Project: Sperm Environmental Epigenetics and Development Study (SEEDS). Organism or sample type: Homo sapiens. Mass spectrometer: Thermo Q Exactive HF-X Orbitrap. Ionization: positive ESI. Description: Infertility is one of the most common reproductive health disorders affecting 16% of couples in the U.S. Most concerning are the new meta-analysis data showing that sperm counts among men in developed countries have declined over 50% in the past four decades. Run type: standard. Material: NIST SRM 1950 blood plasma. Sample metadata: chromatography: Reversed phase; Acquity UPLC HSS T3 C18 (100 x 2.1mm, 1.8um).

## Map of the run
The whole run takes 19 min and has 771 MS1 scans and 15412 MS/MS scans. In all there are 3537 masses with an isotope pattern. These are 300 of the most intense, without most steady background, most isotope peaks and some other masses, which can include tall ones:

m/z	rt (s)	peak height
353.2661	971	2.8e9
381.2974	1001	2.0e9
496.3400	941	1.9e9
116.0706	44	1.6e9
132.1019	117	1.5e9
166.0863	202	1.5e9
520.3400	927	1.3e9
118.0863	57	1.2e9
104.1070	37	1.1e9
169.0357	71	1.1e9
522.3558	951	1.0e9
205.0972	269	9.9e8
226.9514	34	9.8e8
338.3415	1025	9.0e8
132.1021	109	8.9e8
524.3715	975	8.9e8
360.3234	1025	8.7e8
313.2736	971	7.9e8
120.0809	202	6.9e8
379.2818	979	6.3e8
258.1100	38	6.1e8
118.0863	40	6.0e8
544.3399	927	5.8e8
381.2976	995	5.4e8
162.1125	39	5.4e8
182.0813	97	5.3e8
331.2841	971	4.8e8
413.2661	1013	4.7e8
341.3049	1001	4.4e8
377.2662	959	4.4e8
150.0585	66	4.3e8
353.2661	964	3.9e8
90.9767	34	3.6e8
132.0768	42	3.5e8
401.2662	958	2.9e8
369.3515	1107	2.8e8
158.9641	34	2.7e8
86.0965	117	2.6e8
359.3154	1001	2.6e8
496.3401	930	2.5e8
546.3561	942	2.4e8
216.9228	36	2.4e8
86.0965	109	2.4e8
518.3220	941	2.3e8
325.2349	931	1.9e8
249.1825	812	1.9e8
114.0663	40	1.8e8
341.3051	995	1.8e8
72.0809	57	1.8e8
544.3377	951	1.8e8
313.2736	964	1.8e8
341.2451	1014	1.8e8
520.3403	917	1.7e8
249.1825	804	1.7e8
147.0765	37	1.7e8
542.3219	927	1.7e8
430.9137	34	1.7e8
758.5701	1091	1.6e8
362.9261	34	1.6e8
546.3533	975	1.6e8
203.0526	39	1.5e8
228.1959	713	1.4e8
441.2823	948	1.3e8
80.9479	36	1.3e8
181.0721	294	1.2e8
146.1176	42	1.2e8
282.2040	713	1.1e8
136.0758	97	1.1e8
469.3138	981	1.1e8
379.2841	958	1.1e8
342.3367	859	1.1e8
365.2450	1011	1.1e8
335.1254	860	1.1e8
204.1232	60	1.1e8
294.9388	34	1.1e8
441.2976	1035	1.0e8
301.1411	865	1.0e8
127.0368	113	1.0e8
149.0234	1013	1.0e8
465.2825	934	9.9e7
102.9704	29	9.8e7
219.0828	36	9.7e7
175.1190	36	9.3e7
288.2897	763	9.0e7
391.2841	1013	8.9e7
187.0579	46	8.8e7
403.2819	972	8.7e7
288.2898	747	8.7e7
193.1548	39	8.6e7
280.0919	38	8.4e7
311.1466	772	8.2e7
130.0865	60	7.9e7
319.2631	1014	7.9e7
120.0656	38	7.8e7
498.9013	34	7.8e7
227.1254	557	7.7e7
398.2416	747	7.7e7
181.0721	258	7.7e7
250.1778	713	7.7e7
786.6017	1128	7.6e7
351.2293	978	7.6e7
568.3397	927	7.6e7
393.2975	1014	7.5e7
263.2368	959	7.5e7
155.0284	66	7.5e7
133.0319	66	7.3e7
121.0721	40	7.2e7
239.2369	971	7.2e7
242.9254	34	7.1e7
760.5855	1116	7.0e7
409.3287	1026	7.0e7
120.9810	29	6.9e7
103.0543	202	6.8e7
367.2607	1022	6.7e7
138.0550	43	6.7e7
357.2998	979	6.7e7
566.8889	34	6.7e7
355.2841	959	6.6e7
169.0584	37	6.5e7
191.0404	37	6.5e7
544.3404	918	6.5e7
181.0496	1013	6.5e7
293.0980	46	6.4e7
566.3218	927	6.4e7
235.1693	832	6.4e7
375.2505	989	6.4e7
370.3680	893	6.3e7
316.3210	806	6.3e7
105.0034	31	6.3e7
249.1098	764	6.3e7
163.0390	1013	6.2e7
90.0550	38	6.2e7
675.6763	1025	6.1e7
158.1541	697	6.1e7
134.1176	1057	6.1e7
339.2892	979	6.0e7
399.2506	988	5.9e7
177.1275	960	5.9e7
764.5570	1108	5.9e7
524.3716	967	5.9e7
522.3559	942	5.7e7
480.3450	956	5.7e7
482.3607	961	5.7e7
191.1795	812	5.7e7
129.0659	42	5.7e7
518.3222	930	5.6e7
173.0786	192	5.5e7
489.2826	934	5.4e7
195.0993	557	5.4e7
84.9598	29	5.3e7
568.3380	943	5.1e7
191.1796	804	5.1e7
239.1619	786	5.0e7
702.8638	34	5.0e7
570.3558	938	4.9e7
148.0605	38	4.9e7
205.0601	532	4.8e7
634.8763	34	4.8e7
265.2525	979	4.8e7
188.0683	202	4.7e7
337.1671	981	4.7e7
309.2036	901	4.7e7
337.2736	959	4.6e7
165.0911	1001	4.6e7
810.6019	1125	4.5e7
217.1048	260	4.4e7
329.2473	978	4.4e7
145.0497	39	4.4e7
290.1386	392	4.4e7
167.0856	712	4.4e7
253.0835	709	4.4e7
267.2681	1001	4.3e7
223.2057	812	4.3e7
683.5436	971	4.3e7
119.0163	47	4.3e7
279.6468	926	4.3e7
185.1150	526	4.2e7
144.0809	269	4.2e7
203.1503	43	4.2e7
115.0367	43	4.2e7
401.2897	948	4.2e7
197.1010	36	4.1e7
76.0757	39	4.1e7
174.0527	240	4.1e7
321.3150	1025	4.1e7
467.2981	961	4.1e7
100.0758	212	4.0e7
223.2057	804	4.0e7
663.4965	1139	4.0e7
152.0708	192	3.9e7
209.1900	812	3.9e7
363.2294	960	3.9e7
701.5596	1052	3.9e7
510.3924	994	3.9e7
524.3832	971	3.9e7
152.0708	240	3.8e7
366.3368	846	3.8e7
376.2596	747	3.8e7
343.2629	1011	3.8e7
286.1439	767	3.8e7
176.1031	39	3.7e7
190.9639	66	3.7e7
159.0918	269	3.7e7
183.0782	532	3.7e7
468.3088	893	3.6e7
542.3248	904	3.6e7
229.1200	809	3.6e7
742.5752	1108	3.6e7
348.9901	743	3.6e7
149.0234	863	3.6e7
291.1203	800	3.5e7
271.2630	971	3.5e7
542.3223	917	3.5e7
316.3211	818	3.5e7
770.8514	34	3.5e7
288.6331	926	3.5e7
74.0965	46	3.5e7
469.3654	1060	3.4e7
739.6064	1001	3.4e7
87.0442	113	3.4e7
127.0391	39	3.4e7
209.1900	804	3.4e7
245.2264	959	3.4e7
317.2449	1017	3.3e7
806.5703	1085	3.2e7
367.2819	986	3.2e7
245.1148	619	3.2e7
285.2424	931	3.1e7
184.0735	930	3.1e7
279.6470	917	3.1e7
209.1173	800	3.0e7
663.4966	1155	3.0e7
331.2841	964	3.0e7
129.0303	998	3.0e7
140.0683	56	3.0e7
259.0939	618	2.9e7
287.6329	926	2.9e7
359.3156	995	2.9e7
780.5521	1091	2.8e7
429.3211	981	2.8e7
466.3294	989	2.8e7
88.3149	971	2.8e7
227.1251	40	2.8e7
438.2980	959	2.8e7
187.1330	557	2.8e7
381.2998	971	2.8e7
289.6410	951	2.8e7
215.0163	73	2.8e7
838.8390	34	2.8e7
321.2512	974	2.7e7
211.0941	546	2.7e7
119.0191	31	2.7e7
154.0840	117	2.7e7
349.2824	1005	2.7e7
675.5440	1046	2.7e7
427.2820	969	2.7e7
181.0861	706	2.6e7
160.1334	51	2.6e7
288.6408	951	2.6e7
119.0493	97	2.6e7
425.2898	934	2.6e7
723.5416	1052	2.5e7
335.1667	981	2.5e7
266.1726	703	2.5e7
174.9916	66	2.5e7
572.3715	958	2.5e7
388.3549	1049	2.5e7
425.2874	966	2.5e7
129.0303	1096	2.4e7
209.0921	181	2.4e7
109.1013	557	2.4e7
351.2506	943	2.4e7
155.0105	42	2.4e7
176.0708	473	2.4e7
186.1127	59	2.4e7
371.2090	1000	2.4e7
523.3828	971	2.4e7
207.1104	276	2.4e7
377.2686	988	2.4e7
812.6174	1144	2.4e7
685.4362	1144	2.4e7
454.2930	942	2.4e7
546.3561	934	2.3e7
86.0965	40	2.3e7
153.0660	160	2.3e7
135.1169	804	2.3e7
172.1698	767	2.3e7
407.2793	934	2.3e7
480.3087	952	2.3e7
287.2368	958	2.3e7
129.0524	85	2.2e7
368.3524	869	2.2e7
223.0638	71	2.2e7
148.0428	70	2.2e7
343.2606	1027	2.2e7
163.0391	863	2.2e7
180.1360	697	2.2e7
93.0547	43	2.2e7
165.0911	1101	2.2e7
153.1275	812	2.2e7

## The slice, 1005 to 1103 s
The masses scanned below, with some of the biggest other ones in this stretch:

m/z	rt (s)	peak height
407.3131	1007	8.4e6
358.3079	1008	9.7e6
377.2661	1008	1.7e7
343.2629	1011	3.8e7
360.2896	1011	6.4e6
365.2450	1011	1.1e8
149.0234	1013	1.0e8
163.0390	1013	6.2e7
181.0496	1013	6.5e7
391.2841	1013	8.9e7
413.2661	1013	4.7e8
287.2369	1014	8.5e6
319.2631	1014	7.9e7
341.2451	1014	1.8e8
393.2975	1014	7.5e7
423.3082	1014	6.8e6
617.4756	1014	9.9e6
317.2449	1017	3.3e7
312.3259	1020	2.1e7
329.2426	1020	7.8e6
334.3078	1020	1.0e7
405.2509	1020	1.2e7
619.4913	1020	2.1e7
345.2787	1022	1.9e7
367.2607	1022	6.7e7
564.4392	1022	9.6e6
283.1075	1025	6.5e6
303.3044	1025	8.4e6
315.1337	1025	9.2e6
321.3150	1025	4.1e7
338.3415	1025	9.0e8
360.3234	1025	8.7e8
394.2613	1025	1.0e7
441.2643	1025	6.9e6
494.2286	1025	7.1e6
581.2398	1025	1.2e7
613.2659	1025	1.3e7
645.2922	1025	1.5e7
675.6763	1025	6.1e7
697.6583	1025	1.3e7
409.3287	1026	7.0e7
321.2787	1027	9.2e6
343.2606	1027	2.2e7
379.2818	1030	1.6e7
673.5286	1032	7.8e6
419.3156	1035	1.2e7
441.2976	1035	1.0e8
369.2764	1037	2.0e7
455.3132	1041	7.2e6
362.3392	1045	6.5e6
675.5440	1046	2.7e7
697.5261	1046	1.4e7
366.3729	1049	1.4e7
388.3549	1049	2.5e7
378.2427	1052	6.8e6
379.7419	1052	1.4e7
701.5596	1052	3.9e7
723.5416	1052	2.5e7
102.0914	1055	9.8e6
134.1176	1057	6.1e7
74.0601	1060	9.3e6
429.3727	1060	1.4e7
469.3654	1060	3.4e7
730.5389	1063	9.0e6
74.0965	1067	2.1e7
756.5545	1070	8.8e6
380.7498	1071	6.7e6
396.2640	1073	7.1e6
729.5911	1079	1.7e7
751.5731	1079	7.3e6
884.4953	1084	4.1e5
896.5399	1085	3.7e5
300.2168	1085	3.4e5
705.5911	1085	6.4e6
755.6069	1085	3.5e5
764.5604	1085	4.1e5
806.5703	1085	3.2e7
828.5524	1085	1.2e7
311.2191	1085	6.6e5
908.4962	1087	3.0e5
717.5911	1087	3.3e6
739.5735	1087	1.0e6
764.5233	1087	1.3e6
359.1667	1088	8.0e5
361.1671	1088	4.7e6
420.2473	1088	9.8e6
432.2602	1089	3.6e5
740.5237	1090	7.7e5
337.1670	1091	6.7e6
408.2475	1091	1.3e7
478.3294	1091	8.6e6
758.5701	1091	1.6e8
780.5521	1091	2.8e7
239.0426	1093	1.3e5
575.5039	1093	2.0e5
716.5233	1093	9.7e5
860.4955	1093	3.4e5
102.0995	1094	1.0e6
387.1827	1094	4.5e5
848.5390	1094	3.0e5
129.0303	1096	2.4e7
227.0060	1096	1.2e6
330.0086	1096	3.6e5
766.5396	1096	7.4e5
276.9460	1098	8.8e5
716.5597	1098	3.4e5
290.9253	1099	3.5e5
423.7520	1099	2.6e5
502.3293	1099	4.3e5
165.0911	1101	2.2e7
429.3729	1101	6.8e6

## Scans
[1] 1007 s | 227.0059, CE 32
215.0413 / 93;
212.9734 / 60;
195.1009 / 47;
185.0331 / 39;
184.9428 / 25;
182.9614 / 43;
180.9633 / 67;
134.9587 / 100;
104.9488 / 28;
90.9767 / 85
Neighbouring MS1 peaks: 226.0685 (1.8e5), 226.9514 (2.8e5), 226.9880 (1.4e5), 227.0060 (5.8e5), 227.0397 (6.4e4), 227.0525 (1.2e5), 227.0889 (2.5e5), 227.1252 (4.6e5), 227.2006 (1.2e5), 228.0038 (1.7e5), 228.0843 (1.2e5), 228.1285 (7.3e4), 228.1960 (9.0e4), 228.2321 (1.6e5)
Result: Probably not a sample metabolite as such: nickel adduct ion, NiC6H12NO3Na+. (p = 0.52) The spectrum may be mixed.

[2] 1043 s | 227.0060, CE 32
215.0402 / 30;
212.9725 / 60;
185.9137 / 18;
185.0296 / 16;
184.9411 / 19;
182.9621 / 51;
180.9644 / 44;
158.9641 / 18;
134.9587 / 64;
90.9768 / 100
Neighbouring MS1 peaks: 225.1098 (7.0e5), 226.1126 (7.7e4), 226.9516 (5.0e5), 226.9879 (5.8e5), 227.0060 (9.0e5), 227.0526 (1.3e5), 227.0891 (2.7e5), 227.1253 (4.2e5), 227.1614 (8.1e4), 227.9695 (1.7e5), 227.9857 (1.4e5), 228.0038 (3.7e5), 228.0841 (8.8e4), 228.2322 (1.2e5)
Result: Reads as inorganic or metal-containing ion. (p = 0.80) The spectrum may be mixed.

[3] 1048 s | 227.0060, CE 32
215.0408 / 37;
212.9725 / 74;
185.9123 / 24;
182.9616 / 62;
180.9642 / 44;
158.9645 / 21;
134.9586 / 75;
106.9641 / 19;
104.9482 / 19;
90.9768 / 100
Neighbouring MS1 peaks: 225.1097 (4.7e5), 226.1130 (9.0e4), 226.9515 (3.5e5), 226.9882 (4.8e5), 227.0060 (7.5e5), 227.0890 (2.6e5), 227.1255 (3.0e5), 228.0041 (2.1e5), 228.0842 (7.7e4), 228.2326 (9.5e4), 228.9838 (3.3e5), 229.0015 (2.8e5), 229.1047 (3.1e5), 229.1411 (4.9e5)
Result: Reads as inorganic or metal-containing ion. (p = 0.80) The spectrum may be mixed.

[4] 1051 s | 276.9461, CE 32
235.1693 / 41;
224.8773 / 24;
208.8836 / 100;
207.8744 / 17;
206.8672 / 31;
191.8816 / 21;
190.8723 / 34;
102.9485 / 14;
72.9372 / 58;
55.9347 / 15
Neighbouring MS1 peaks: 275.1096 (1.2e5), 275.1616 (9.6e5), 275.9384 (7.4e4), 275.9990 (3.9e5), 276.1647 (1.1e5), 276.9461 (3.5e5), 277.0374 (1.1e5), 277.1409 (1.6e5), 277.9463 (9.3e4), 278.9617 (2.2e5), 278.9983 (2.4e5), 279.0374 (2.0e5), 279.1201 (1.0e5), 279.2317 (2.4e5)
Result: Reads as inorganic or metal-containing ion. (p = 0.80)

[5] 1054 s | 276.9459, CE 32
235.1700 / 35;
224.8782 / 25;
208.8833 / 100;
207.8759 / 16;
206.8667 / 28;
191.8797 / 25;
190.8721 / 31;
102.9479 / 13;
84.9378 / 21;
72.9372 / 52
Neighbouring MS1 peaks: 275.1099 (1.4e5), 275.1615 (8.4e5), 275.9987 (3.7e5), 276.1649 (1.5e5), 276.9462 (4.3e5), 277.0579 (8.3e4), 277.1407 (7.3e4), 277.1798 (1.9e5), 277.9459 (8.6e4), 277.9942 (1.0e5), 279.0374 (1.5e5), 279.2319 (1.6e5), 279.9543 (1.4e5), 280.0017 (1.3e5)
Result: Reads as inorganic or metal-containing ion. (p = 0.80)

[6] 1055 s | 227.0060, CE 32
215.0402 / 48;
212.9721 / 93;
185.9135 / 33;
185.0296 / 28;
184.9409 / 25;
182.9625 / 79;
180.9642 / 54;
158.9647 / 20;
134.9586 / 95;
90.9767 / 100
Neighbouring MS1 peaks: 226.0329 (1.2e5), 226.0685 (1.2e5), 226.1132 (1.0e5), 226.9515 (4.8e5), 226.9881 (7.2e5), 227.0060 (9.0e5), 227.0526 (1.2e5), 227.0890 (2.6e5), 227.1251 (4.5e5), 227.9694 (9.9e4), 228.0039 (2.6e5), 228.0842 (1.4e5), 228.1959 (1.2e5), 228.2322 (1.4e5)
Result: Reads as inorganic or metal-containing ion. (p = 0.80) The spectrum may be mixed.

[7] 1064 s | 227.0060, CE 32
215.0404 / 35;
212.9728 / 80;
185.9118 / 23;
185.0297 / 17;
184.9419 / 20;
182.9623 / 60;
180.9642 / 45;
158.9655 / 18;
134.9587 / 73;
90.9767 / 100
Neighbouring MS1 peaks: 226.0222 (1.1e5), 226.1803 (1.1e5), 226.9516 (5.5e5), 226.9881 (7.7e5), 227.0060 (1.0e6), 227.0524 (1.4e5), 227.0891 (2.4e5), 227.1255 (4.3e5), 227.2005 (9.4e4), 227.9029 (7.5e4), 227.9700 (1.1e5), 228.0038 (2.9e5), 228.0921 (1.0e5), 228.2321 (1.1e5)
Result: Reads as inorganic or metal-containing ion. (p = 0.80) The spectrum may be mixed.

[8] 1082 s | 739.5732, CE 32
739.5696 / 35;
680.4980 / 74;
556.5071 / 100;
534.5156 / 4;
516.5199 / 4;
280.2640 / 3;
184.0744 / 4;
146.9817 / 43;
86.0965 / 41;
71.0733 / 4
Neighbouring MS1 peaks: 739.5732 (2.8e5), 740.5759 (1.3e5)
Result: C40H81N2NaO6P+; most likely C40H81N2O6P as [M+Na]+. No structure assigned. (p = 0.98). Class: Sphingolipids.
Peak formulas, by exact mass: 739.5696 C40H81N2NaO6P+ (precursor); 680.4980 C37H72NNaO6P+; 556.5071 C35H67NNaO2+; 146.9817 C2H5NaO4P+; 86.0965 C5H12N+

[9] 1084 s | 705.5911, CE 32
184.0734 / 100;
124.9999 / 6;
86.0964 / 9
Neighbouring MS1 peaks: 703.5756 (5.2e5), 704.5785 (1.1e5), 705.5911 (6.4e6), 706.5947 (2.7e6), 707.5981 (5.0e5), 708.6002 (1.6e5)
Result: SM 34:0;O2, C39H81N2O6P, [M+H]+; sphingomyelin by its class-specific fragments. Only the total of carbons and double bonds is known.
Peak formulas, by exact mass: 184.0734 C5H15NO4P+; 124.9999 C2H6O4P+; 86.0964 C5H12N+

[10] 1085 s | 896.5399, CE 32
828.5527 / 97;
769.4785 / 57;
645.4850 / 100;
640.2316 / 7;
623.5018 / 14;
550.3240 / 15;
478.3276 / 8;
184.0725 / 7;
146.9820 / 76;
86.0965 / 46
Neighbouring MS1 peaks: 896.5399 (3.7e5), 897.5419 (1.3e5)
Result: By mass alone: 86.0965 C5H12N+. Formula: undetermined. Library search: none.

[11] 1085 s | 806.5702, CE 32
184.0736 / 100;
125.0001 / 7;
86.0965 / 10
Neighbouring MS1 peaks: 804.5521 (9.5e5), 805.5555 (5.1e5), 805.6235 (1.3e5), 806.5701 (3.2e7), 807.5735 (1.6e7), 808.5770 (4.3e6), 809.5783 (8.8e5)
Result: Lipid PC 38:6 (C46H80NO8P, [M+H]+); chains and positions are not fixed. (p = 0.98).
Peak formulas, by exact mass: 184.0736 C5H15NO4P+; 125.0001 C2H6O4P+; 86.0965 C5H12N+

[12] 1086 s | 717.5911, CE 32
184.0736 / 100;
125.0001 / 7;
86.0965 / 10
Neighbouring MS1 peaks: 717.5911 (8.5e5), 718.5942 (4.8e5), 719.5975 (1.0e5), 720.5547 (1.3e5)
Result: Elutes with scan 8, and together they fit one molecule, C40H81N2O6P, as [M+Na]+ there and [M+H]+ here. Lipid: SM 35:1;O2 (C40H81N2O6P, [M+H]+).
Peak formulas, by exact mass: 184.0736 C5H15NO4P+; 125.0001 C2H6O4P+; 86.0965 C5H12N+

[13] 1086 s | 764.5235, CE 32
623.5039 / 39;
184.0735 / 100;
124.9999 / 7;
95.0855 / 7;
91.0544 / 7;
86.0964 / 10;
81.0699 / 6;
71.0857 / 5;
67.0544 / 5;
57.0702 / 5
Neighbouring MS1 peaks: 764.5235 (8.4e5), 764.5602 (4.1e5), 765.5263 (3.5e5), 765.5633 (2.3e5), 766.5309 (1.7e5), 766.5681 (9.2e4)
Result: Ion formula C43H75NO8P+; adduct and structure open. (p = 1.00). Class: Glycerophospholipids.
Peak formulas, by exact mass: 623.5039 C41H67O4+; 184.0735 C5H15NO4P+; 124.9999 C2H6O4P+; 95.0855 C7H11+; 91.0544 C7H7+; 86.0964 C5H12N+; 81.0699 C6H9+; 71.0857 C5H11+; 67.0544 C5H7+; 57.0702 C4H9+

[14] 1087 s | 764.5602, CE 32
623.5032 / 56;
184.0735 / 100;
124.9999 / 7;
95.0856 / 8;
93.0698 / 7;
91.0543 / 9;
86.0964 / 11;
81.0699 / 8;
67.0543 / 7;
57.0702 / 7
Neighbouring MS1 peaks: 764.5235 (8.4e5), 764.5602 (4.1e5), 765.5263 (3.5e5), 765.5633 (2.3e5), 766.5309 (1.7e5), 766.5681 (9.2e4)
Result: Tentative composition C44H79NO7P+. (p = 0.68) The spectrum may be mixed.
Peak formulas, by exact mass: 184.0735 C5H15NO4P+; 124.9999 C2H6O4P+; 95.0856 C7H11+; 93.0698 C7H9+; 91.0543 C7H7+; 86.0964 C5H12N+; 81.0699 C6H9+; 67.0543 C5H7+; 57.0702 C4H9+

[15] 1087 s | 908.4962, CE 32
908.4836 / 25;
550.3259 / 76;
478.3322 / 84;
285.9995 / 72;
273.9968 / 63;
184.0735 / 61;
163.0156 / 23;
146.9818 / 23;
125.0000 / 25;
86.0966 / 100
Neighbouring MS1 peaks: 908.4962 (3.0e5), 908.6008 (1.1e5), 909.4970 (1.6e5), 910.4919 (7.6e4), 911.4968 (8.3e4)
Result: By mass alone: 86.0966 C5H12N+. Formula: undetermined. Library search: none.

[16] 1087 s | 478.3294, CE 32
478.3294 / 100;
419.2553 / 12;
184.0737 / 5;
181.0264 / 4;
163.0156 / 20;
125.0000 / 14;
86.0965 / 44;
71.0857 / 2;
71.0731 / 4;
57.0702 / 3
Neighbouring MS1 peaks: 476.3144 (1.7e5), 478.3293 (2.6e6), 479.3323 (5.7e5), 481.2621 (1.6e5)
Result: Probably LPC 16:0, C24H50NO7P, as [M+H-H2O]+. (p = 0.82).
Peak formulas, by exact mass: 478.3294 C24H49NO6P+ (precursor); 419.2553 C21H40O6P+; 184.0737 C5H15NO4P+; 181.0264 C5H10O5P+; 163.0156 C5H8O4P+; 125.0000 C2H6O4P+; 86.0965 C5H12N+; 71.0857 C5H11+; 57.0702 C4H9+

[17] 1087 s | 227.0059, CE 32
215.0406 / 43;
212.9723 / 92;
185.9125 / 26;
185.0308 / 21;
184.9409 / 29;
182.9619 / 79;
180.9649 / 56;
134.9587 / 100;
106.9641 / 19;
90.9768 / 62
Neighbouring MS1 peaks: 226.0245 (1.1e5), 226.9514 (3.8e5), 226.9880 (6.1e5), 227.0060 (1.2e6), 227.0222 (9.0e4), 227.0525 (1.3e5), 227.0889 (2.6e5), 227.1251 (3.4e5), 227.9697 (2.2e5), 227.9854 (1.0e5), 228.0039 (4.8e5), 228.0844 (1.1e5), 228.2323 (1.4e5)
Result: Reads as inorganic or metal-containing ion. (p = 0.80) The spectrum may be mixed.

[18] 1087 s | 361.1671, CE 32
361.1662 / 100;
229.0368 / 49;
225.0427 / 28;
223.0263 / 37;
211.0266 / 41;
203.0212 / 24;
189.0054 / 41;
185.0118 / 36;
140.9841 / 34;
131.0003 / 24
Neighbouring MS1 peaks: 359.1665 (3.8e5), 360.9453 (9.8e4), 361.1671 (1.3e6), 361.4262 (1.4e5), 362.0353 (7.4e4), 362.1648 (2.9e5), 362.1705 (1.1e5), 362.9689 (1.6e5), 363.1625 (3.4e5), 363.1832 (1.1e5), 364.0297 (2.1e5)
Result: Reads as metal adduct ion. (p = 0.87)

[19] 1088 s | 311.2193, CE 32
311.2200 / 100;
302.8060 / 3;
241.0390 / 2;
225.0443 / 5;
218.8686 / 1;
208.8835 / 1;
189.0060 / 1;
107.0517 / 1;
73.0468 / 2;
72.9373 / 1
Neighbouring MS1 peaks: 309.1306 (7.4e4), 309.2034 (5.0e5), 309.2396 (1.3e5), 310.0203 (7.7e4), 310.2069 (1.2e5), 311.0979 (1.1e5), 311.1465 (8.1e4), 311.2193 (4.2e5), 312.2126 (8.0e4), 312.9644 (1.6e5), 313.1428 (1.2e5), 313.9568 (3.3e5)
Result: Reads as siloxane background ion. (p = 0.95)

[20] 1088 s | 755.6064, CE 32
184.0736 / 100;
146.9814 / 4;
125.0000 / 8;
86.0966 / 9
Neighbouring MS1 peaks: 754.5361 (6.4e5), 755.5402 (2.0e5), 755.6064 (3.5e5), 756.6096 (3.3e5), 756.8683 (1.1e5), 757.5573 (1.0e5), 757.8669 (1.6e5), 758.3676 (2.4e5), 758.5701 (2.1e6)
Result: Lipid SM 38:3;O2 (C43H83N2O6P, [M+H]+); chains and positions are not fixed. (p = 0.97).
Peak formulas, by exact mass: 184.0736 C5H15NO4P+; 125.0000 C2H6O4P+; 86.0966 C5H12N+

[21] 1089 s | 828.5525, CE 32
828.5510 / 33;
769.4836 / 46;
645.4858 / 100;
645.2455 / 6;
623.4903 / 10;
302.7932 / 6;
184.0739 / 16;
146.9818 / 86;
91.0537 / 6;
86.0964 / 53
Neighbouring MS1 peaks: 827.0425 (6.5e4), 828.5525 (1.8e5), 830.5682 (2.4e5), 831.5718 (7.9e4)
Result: Appears at about the same time as scan 11, and the two masses fit one molecule, C46H80NO8P, as [M+H]+ there and [M+Na]+ here. The ion is then C46H80NNaO8P+.
Peak formulas, by exact mass: 828.5510 C46H80NNaO8P+ (precursor); 146.9818 C2H5NaO4P+; 91.0537 C7H7+; 86.0964 C5H12N+

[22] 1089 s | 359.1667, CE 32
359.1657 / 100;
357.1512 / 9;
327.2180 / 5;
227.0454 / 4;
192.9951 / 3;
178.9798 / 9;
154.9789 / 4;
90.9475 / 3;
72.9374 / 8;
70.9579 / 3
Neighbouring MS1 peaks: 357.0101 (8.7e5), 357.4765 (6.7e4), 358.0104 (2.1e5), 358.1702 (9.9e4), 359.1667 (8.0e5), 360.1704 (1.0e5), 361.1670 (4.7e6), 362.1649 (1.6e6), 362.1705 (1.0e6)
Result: Formula: undetermined. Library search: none.

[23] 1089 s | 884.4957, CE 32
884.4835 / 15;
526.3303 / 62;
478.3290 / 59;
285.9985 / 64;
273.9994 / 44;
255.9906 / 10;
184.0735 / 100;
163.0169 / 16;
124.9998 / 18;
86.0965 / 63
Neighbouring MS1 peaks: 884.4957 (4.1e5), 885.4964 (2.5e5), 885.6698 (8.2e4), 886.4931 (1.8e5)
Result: By mass alone: 86.0965 C5H12N+. Formula: undetermined. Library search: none.

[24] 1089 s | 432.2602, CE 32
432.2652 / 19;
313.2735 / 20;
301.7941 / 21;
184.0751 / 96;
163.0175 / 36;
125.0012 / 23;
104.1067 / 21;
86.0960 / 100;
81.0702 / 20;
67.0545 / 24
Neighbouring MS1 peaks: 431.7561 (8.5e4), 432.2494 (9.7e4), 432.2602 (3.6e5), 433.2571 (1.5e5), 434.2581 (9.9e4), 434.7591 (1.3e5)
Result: By mass alone: 104.1067 C5H14NO+, 86.0960 C5H12N+, 81.0702 C6H9+, 67.0545 C5H7+. Possible markers: 104.1067 (choline). Formula: undetermined. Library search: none.

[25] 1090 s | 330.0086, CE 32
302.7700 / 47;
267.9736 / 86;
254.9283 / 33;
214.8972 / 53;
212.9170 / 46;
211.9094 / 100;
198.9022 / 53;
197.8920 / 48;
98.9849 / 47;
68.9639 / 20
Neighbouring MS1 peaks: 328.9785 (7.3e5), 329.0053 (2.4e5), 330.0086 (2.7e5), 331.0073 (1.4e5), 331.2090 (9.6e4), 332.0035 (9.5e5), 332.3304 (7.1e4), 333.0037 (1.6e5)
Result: Reads as inorganic or metal-containing ion. (p = 0.80)

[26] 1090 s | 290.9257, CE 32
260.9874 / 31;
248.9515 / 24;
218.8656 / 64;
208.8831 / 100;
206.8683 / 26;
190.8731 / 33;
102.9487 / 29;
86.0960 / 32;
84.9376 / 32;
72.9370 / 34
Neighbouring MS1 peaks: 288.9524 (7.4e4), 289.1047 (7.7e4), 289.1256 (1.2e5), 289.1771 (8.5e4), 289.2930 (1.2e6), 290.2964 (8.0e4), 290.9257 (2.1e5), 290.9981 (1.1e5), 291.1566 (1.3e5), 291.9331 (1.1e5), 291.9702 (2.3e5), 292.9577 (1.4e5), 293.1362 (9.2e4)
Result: Reads as inorganic or metal-containing ion. (p = 0.80) The spectrum may be mixed.

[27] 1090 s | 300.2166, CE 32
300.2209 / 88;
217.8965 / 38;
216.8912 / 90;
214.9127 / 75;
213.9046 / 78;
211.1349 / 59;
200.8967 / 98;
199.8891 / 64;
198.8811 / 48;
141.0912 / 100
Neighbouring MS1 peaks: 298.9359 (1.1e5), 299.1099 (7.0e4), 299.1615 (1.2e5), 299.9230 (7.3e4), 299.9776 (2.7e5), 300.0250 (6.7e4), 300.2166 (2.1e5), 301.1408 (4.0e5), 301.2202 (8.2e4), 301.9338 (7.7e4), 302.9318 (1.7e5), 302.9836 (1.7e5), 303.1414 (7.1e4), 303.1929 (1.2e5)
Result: By mass alone: 141.0912 C8H13O2+. Formula: undetermined. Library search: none. The spectrum may be mixed.

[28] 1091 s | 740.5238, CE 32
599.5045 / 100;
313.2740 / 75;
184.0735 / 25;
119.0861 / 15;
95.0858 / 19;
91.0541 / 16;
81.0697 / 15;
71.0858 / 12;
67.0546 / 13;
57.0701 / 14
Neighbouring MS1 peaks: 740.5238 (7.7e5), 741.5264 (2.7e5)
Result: Ion formula C41H75NO8P+; adduct and structure open. (p = 1.00). Class: Glycerophospholipids.
Peak formulas, by exact mass: 599.5045 C39H67O4+; 313.2740 C19H37O3+; 184.0735 C5H15NO4P+; 119.0861 C9H11+; 95.0858 C7H11+; 91.0541 C7H7+; 81.0697 C6H9+; 71.0858 C5H11+; 67.0546 C5H7+; 57.0701 C4H9+

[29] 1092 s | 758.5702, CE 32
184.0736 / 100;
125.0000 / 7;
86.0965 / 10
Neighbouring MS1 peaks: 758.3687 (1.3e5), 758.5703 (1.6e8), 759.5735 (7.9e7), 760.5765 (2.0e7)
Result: Lipid PC 34:2 (C42H80NO8P, [M+H]+); chains and positions are not fixed. (p = 0.98).
Peak formulas, by exact mass: 184.0736 C5H15NO4P+; 125.0000 C2H6O4P+; 86.0965 C5H12N+

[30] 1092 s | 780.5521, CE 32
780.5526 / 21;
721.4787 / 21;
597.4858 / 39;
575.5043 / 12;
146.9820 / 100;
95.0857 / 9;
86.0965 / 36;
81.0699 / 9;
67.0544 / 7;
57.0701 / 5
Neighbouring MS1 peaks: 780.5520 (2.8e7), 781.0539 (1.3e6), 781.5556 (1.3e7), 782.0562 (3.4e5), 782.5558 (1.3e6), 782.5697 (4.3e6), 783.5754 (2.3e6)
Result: Comes out with scan 29, and the two masses fit one molecule, C42H80NO8P, as [M+H]+ there and [M+Na]+ here. That would make the ion C42H80NNaO8P+.
Peak formulas, by exact mass: 780.5526 C42H80NNaO8P+ (precursor); 721.4787 C39H71NaO8P+; 575.5043 C37H67O4+; 146.9820 C2H5NaO4P+; 95.0857 C7H11+; 86.0965 C5H12N+; 81.0699 C6H9+; 67.0544 C5H7+; 57.0701 C4H9+

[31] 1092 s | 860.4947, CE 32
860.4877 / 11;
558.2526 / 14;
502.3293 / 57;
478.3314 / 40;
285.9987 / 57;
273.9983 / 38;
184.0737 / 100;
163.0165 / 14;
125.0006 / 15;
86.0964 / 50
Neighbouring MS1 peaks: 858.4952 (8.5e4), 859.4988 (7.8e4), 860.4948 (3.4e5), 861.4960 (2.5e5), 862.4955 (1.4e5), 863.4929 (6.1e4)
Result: By mass alone: 86.0964 C5H12N+. Formula: undetermined. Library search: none.

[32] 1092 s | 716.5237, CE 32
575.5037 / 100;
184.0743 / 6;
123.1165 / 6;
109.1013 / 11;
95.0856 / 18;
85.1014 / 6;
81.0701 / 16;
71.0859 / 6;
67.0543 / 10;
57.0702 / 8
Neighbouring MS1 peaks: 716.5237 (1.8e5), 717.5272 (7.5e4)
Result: Ion formula C39H75NO8P+; adduct and structure open. (p = 1.00). Class: Glycerophospholipids.
Peak formulas, by exact mass: 575.5037 C37H67O4+; 184.0743 C5H15NO4P+; 123.1165 C9H15+; 109.1013 C8H13+; 95.0856 C7H11+; 85.1014 C6H13+; 81.0701 C6H9+; 71.0859 C5H11+; 67.0543 C5H7+; 57.0702 C4H9+

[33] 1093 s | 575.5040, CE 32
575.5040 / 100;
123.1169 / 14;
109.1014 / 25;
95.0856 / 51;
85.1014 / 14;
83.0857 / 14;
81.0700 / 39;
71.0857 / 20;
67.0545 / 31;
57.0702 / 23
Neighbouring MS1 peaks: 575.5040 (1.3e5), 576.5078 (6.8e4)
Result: Appears at about the same time as scan 32, whose fragments include this mass, so it may be a piece broken off in the ion source. Without that clue: Ion formula C37H67O4+; adduct and structure open. (p = 1.00). Class: Glycerolipids.
Peak formulas, by exact mass: 575.5040 C37H67O4+ (precursor); 123.1169 C9H15+; 109.1014 C8H13+; 95.0856 C7H11+; 85.1014 C6H13+; 83.0857 C6H11+; 81.0700 C6H9+; 71.0857 C5H11+; 67.0545 C5H7+; 57.0702 C4H9+

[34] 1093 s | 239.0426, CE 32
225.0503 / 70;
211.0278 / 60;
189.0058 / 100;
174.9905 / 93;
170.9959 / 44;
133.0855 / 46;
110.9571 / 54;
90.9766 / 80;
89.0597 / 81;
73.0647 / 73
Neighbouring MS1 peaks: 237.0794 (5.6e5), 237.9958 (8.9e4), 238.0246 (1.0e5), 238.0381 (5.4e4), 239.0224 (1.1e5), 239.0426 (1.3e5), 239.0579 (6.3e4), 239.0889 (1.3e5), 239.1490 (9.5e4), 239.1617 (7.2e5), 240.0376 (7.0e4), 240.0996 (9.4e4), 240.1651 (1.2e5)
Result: By mass alone: 89.0597 C4H9O2+, 73.0647 C4H9O+. Possible markers: 89.0597 (polyethylene glycol unit). Tentative formulas, best first: C6H12N2O6P+, score 0.13. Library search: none. The spectrum may be mixed.

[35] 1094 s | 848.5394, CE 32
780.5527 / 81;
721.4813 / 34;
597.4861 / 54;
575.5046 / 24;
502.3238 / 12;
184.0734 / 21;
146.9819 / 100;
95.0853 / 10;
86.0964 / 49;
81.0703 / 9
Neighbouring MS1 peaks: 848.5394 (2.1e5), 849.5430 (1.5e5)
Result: By mass alone: 95.0853 C7H11+, 86.0964 C5H12N+, 81.0703 C6H9+. Formula: undetermined. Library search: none.

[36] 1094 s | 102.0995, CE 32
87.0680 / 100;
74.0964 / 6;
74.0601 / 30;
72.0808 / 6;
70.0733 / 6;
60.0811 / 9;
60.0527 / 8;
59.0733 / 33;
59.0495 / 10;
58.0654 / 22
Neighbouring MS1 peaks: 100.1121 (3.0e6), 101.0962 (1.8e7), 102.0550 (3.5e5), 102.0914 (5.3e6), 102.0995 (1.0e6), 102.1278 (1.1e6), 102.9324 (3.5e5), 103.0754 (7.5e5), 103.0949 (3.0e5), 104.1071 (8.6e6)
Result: Formula: undetermined. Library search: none. The spectrum may be mixed.

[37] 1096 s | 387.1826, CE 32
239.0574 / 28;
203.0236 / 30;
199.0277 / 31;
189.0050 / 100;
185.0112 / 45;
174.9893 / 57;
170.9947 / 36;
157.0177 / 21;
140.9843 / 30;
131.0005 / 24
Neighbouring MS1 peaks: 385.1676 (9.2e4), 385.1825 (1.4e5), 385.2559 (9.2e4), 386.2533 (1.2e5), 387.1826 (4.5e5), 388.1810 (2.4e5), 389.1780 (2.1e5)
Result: Reads as metal adduct ion. (p = 0.83)

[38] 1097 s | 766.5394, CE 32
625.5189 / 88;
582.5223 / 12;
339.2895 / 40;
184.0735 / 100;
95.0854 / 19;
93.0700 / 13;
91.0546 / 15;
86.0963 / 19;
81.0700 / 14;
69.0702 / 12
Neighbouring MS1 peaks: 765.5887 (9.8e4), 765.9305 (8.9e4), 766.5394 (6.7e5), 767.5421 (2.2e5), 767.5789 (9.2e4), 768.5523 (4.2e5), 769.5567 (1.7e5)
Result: Ion formula C43H77NO8P+; adduct and structure open. (p = 1.00).
Peak formulas, by exact mass: 625.5189 C41H69O4+; 339.2895 C21H39O3+; 184.0735 C5H15NO4P+; 95.0854 C7H11+; 93.0700 C7H9+; 91.0546 C7H7+; 86.0963 C5H12N+; 81.0700 C6H9+; 69.0702 C5H9+

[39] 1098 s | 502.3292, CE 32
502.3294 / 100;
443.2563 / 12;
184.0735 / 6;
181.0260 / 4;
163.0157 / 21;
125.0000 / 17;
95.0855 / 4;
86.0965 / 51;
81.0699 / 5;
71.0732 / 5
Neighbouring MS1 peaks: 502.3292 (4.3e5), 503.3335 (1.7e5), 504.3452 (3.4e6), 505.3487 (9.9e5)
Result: C26H49NO6P+; most likely C26H48NO6P as [M+H]+. No structure assigned. (p = 0.73). Class: Glycerophospholipids.
Peak formulas, by exact mass: 502.3294 C26H49NO6P+ (precursor); 443.2563 C23H40O6P+; 184.0735 C5H15NO4P+; 181.0260 C5H10O5P+; 163.0157 C5H8O4P+; 125.0000 C2H6O4P+; 95.0855 C7H11+; 86.0965 C5H12N+; 81.0699 C6H9+

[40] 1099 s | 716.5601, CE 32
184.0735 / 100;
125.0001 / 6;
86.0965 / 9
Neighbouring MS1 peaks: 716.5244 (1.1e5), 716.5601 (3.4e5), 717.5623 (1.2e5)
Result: [M+H]+ of PC O-32:2, C40H78NO7P (rule-based lipid annotation). Sum composition; the individual chains are not resolved.
Peak formulas, by exact mass: 184.0735 C5H15NO4P+; 125.0001 C2H6O4P+; 86.0965 C5H12N+

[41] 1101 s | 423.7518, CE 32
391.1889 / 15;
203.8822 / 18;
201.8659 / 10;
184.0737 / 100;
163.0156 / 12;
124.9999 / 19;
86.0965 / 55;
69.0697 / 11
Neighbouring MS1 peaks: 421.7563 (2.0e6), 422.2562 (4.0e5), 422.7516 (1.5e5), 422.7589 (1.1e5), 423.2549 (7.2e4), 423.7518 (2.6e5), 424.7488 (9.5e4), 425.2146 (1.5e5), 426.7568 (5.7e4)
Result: By mass alone: 86.0965 C5H12N+, 69.0697 C5H9+. Formula: undetermined. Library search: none.

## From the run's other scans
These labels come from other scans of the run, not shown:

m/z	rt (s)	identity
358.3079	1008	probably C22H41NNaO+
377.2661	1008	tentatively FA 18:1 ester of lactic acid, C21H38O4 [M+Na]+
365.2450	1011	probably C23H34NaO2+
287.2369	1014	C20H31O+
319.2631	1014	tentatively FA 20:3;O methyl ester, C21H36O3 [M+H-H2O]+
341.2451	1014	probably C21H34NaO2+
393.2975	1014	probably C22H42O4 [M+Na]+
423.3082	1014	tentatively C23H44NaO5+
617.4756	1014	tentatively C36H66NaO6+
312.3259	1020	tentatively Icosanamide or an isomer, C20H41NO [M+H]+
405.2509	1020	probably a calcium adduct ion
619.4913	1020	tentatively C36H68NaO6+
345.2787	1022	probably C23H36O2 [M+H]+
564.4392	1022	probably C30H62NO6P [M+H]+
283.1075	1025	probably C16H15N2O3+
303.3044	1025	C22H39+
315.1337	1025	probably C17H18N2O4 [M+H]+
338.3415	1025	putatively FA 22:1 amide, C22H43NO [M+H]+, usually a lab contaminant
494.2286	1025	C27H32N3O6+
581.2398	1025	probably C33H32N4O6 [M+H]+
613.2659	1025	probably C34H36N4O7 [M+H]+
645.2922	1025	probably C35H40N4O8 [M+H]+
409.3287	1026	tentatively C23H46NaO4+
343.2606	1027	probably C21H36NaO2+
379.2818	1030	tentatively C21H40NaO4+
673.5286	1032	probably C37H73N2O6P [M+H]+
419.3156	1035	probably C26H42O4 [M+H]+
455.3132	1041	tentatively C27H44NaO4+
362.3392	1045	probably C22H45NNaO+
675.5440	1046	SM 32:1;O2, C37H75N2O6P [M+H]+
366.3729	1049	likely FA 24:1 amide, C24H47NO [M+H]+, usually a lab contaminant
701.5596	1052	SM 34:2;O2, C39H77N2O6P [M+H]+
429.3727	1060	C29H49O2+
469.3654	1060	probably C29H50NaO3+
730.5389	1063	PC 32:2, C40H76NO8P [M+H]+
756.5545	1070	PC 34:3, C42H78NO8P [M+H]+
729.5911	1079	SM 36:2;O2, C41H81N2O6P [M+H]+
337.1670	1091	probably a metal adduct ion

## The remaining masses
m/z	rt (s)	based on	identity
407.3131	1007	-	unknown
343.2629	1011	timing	probably [M+H]+ of the molecule that gives 365.2450 (C23H34O2)
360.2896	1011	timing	probably [M+NH4]+ of the molecule that gives 365.2450 (C23H34O2)
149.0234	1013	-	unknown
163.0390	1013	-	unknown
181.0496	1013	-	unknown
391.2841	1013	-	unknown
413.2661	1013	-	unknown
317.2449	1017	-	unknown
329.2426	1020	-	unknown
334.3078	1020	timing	probably [M+Na]+ of the molecule that gives 312.3259 (tentatively Icosanamide or an isomer)
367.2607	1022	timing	probably [M+Na]+ of the molecule that gives 345.2787 (C23H36O2)
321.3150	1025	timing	probably [M+H-NH3]+ of the molecule that gives 338.3415 (putatively FA 22:1 amide), usually a lab contaminant
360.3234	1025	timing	probably [M+Na]+ of the molecule that gives 338.3415 (putatively FA 22:1 amide), usually a lab contaminant
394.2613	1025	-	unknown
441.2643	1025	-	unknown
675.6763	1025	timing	probably [2M+H]+ of the molecule that gives 338.3415 (putatively FA 22:1 amide), usually a lab contaminant
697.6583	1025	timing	probably [2M+Na]+ of the molecule that gives 338.3415 (putatively FA 22:1 amide), usually a lab contaminant
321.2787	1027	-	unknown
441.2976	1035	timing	probably [M+Na]+ of the molecule that gives 419.3156 (C26H42O4)
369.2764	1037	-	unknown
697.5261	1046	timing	probably [M+Na]+ of the molecule that gives 675.5440 (SM 32:1;O2)
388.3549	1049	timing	probably [M+Na]+ of the molecule that gives 366.3729 (likely FA 24:1 amide), usually a lab contaminant
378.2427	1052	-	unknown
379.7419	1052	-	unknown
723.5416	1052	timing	probably [M+Na]+ of the molecule that gives 701.5596 (SM 34:2;O2)
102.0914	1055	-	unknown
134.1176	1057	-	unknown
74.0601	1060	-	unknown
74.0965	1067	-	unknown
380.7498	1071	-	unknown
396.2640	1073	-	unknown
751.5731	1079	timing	probably [M+Na]+ of the molecule that gives 729.5911 (SM 36:2;O2)
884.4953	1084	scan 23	unknown
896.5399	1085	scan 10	unknown
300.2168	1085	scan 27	unknown
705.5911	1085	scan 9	SM 34:0;O2, C39H81N2O6P [M+H]+
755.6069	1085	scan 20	SM 38:3;O2, C43H83N2O6P [M+H]+
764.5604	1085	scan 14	tentatively C44H79NO7P+ (the spectrum may be mixed)
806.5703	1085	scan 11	PC 38:6, C46H80NO8P [M+H]+
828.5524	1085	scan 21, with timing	probably [M+Na]+ of the molecule that gives 806.5703 (PC 38:6)
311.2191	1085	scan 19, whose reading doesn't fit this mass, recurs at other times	unknown (perhaps background, or a peak's tail)
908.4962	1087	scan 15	unknown
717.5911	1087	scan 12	SM 35:1;O2, C40H81N2O6P [M+H]+
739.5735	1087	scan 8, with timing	probably [M+Na]+ of the molecule that gives 717.5911 (SM 35:1;O2)
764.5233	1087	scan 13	C43H75NO8P+
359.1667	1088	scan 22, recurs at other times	unknown (perhaps background, or a peak's tail)
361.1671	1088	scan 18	probably a metal adduct ion
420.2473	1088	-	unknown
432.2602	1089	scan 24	unknown
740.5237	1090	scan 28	C41H75NO8P+
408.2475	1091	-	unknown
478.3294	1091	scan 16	likely LPC 16:0, C24H50NO7P [M+H-H2O]+
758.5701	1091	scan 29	PC 34:2, C42H80NO8P [M+H]+
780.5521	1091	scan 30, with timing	probably [M+Na]+ of the molecule that gives 758.5701 (PC 34:2)
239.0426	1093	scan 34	unknown
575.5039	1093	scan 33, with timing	C37H67O4+, probably an in-source fragment of the molecule that gives 716.5233 (C39H75NO8P+)
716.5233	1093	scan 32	C39H75NO8P+
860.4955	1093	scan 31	unknown
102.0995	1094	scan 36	unknown
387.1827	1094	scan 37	probably a metal adduct ion
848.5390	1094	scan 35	unknown
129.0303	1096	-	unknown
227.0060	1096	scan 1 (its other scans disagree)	probably a nickel adduct ion
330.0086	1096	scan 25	probably an inorganic or metal-containing ion
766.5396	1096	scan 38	C43H77NO8P+
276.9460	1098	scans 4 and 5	probably an inorganic or metal-containing ion
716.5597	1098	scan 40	PC O-32:2, C40H78NO7P [M+H]+
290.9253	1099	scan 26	probably an inorganic or metal-containing ion
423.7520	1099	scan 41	unknown
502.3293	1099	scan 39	probably C26H48NO6P [M+H]+
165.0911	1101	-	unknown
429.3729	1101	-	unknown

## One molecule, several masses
- At 1011 s, 3 masses probably come from one molecule, C23H34O2: 365.2450 [M+Na]+, 343.2629 [M+H]+ and 360.2896 [M+NH4]+.
- At 1020 s, 2 masses probably come from one molecule, tentatively Icosanamide or an isomer (C20H41NO): 312.3259 [M+H]+ and 334.3078 [M+Na]+.
- At 1022 s, 2 masses probably come from one molecule, C23H36O2: 345.2787 [M+H]+ and 367.2607 [M+Na]+.
- At 1025 s, 5 masses probably come from one molecule, putatively FA 22:1 amide (C22H43NO), usually a lab contaminant: 338.3415 [M+H]+, 360.3234 [M+Na]+, 675.6763 [2M+H]+, 697.6583 [2M+Na]+ and 321.3150 [M+H-NH3]+.
- At 1035 s, 2 masses probably come from one molecule, C26H42O4: 419.3156 [M+H]+ and 441.2976 [M+Na]+.
- At 1046 s, 2 masses probably come from one molecule, SM 32:1;O2 (C37H75N2O6P): 675.5440 [M+H]+ and 697.5261 [M+Na]+.
- At 1049 s, 2 masses probably come from one molecule, likely FA 24:1 amide (C24H47NO), usually a lab contaminant: 366.3729 [M+H]+ and 388.3549 [M+Na]+.
- At 1052 s, 2 masses probably come from one molecule, SM 34:2;O2 (C39H77N2O6P): 701.5596 [M+H]+ and 723.5416 [M+Na]+.
- At 1079 s, 2 masses probably come from one molecule, SM 36:2;O2 (C41H81N2O6P): 729.5911 [M+H]+ and 751.5731 [M+Na]+.
- At 1085 s, 2 masses probably come from one molecule, PC 38:6 (C46H80NO8P): 806.5703 [M+H]+ and 828.5524 [M+Na]+.
- At 1087 s, 2 masses probably come from one molecule, SM 35:1;O2 (C40H81N2O6P): 717.5911 [M+H]+ and 739.5735 [M+Na]+.
- At 1091 s, 2 masses probably come from one molecule, PC 34:2 (C42H80NO8P): 758.5701 [M+H]+ and 780.5521 [M+Na]+.